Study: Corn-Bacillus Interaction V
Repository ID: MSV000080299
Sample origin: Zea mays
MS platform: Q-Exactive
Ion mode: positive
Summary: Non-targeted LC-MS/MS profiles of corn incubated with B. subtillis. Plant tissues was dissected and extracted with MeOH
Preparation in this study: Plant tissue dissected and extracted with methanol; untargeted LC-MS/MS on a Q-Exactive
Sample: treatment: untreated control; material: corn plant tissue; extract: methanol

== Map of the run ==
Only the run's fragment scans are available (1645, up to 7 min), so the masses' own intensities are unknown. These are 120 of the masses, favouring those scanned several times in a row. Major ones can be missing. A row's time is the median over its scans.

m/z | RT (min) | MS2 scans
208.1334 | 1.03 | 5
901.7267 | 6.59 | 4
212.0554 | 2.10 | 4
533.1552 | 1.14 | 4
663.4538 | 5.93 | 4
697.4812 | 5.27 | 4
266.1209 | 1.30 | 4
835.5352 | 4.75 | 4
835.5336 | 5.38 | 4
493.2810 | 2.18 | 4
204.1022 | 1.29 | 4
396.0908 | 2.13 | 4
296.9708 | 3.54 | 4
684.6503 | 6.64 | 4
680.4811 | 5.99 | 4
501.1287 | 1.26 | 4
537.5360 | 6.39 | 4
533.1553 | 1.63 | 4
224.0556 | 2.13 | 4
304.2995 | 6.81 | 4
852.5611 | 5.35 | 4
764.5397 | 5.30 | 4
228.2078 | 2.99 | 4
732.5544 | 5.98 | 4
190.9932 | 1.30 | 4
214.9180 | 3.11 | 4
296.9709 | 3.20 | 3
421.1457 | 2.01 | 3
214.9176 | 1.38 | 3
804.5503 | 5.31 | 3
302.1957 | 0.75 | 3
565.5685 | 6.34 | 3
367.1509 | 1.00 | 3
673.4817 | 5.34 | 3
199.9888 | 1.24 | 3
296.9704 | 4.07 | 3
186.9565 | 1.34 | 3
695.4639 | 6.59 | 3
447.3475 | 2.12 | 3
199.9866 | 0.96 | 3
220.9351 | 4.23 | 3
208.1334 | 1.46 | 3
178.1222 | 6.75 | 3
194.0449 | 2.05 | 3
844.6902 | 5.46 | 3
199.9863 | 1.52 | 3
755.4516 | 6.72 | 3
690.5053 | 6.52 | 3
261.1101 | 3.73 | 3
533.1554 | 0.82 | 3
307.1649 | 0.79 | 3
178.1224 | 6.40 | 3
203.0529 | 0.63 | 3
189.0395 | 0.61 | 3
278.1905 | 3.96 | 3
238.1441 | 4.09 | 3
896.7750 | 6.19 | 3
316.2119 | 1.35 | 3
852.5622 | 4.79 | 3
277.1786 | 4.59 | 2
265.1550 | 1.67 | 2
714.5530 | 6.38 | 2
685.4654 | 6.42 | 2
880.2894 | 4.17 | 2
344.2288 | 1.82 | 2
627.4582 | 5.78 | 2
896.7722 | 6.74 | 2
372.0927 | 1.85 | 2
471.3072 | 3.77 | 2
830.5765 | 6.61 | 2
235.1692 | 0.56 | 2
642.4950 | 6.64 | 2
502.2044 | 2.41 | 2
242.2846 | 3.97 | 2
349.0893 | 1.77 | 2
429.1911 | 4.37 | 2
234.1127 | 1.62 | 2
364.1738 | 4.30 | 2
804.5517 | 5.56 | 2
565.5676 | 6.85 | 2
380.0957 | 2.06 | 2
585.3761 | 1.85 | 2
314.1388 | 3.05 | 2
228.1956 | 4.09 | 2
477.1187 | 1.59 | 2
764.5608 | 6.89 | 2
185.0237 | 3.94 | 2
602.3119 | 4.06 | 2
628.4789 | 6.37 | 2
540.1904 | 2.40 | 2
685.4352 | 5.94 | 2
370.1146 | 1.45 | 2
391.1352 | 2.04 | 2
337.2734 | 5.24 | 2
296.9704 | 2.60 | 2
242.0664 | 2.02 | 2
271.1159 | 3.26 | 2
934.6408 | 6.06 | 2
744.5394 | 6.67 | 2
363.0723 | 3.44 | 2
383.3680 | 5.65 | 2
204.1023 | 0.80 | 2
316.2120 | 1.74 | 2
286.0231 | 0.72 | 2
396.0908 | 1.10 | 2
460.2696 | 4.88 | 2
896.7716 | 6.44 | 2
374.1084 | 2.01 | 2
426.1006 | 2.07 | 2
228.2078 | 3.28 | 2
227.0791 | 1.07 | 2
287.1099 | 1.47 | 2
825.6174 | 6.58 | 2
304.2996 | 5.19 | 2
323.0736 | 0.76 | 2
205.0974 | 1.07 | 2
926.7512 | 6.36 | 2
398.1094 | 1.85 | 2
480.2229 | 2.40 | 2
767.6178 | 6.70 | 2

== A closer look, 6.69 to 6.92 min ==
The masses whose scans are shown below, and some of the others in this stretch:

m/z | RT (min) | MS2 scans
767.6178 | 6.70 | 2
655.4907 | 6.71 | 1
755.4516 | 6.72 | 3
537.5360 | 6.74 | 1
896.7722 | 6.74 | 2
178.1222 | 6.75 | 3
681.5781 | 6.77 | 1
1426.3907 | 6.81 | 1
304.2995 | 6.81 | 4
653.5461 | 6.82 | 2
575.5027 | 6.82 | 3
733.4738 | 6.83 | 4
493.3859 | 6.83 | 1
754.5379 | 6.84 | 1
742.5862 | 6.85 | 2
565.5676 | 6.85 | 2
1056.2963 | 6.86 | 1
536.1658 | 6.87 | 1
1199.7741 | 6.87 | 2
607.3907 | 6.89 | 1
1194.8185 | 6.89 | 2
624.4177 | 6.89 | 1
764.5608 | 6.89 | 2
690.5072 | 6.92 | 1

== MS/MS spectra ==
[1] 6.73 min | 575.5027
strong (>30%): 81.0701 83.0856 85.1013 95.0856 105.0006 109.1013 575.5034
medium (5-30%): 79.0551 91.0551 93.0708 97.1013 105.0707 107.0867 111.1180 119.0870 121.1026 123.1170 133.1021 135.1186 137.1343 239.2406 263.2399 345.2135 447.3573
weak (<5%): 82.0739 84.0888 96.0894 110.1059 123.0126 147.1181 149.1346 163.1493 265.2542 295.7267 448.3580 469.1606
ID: Tentative composition C37H67O4+. The call may need more than this one scan.
Peaks: m/z 575.5034 precursor; m/z 133.1021 C10H13+; m/z 123.1170 C9H15+; m/z 109.1013 C8H13+; m/z 105.0707 C8H9+; m/z 97.1013 C7H13+; m/z 95.0856 C7H11+; m/z 93.0708 C7H9+; m/z 91.0551 C7H7+; m/z 85.1013 C6H13+; m/z 83.0856 C6H11+; m/z 81.0701 C6H9+; m/z 79.0551 C6H7+

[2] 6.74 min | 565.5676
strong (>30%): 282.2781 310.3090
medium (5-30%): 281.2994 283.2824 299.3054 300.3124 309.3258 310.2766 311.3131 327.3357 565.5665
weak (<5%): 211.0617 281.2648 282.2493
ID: The ion is C36H73N2O2+. A better scan would help confirm this.

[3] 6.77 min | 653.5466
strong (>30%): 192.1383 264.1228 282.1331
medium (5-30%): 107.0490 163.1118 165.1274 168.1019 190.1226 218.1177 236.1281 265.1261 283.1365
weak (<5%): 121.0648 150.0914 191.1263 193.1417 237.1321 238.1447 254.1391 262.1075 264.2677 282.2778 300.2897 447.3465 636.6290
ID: Small ions: 165.1274 C11H17O+, 163.1118 C11H15O+, 107.0490 C7H7O+. No confident formula. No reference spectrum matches.

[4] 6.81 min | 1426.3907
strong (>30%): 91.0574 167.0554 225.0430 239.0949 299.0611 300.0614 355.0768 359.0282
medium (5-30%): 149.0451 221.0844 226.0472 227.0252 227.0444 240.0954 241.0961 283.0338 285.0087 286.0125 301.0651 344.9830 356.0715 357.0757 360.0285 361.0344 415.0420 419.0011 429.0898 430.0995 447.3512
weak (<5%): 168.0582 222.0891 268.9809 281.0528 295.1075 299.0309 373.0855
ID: Likely siloxane background ion.

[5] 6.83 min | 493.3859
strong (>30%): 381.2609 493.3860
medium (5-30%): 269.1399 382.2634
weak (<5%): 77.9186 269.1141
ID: Ion C28H54NaO5+, likely [M+Na]+ of C28H54O5; structure open.
Chance of each structure for C28H54O5 [M+Na]+: 2-ethylhexyl 6-[6-(2-ethylhexoxy)-6-oxohexoxy]hexanoate, CCCCC(CC)COC(=O)CCCCCOCCCCCC(=O)OCC(CC)CCCC (21%); CCCCC(CC)COC(=O)CC(OCC(CC)CCCC)C(=O)OCC(CC)CCCC (in silico) (3%); not listed (76%)
Peaks: m/z 493.3860 precursor; m/z 381.2609 C20H38NaO5+ (loss of C8H16)

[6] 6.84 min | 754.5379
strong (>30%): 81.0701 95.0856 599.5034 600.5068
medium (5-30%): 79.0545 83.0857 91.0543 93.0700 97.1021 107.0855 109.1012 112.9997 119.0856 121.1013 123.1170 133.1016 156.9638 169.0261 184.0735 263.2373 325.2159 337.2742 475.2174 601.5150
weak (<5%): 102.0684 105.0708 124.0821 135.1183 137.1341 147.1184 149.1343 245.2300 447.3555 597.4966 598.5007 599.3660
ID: The ion is C42H77NO8P+. Likely class: Glycerophospholipids.
Peaks: m/z 599.5034 C39H67O4+ (loss of C3H10NO4P); m/z 337.2742 C21H37O3+; m/z 325.2159 C22H29O2+; m/z 263.2373 C18H31O+; m/z 184.0735 C5H15NO4P+; m/z 169.0261 C4H10O5P+; m/z 133.1016 C10H13+; m/z 123.1170 C9H15+; m/z 121.1013 C9H13+; m/z 119.0856 C9H11+; m/z 112.9997 CH6O4P+; m/z 109.1012 C8H13+; m/z 107.0855 C8H11+; m/z 105.0708 C8H9+; m/z 97.1021 C7H13+; m/z 95.0856 C7H11+; m/z 93.0700 C7H9+; m/z 91.0543 C7H7+; m/z 83.0857 C6H11+; m/z 81.0701 C6H9+; m/z 79.0545 C6H7+

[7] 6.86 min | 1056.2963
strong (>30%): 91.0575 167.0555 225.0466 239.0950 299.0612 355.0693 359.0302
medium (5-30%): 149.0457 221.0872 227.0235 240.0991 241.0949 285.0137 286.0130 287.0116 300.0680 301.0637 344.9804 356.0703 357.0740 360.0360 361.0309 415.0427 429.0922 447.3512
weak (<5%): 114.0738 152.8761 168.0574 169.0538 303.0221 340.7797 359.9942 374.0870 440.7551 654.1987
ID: Likely siloxane background ion.

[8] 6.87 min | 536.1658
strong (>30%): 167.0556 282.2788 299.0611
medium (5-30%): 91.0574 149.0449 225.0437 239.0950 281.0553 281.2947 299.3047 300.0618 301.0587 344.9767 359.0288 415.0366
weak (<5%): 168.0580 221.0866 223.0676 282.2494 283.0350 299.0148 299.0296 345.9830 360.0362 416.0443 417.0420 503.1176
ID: Likely siloxane background ion.

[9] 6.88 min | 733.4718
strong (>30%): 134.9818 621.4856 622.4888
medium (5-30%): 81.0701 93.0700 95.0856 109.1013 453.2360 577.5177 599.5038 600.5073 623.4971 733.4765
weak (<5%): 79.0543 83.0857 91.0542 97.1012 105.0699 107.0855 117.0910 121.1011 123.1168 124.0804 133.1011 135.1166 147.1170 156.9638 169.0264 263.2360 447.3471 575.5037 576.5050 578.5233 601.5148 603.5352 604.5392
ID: Small ions: 109.1013 C8H13+, 95.0856 C7H11+, 93.0700 C7H9+, 81.0701 C6H9+. No confident formula. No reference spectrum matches.

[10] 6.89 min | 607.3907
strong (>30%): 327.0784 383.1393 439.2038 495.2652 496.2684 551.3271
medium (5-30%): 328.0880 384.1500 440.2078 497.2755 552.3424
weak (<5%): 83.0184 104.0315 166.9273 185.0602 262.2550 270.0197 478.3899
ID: Ion C38H56O4P+, likely [M+H]+ of C38H55O4P; structure open. Likely class: Organic phosphoric acids and derivatives.
Chance of each structure for C38H55O4P [M+H]+: CC(C)(C)c1ccc(OP(=O)(Oc2ccc(C(C)(C)C)cc2C(C)(C)C)Oc2ccc(C(C)(C)C)cc2C(C)(C)C)cc1 (in silico) (20%); not listed (80%)
Peaks: m/z 551.3271 C34H48O4P+ (loss of C4H8); m/z 495.2652 C30H40O4P+ (loss of C8H16); m/z 439.2038 C26H32O4P+ (loss of C12H24); m/z 384.1500 C22H25O4P+•; m/z 327.0784 C18H16O4P+

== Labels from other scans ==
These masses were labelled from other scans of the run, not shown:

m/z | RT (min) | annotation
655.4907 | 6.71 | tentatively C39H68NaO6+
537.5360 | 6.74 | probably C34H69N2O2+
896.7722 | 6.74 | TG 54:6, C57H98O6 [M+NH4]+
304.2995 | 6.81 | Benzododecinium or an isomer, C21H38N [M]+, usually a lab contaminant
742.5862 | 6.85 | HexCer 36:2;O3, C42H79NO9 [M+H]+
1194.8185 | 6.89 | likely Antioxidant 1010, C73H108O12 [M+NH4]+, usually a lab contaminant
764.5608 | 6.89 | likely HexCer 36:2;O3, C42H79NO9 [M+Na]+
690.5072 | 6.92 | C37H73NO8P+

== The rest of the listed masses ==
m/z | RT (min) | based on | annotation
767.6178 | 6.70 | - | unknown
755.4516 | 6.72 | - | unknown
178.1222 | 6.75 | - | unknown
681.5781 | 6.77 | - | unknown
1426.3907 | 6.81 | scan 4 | probably a siloxane background ion
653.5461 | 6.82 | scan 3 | unknown
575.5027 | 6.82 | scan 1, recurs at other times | tentatively C37H67O4+ (perhaps background, or a peak's tail)
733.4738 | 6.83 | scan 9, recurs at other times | unknown (perhaps background, or a peak's tail)
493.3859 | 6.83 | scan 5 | probably C28H54O5 [M+Na]+
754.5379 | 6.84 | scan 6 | C42H77NO8P+
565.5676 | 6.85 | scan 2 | probably C36H73N2O2+
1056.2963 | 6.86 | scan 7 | probably a siloxane background ion
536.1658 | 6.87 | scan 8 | probably a siloxane background ion
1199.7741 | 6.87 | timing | probably [M+Na]+ of the molecule that gives 1194.8185 (likely Antioxidant 1010), usually a lab contaminant
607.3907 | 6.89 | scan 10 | probably C38H55O4P [M+H]+
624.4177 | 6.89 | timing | probably [M+NH4]+ of the molecule that gives 607.3907 (C38H55O4P)

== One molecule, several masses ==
- At 6.89 min, 2 masses probably come from one molecule, C38H55O4P: 607.3907 [M+H]+ and 624.4177 [M+NH4]+.
- At 6.89 min, 2 masses probably come from one molecule, likely Antioxidant 1010 (C73H108O12), usually a lab contaminant: 1194.8185 [M+NH4]+ and 1199.7741 [M+Na]+.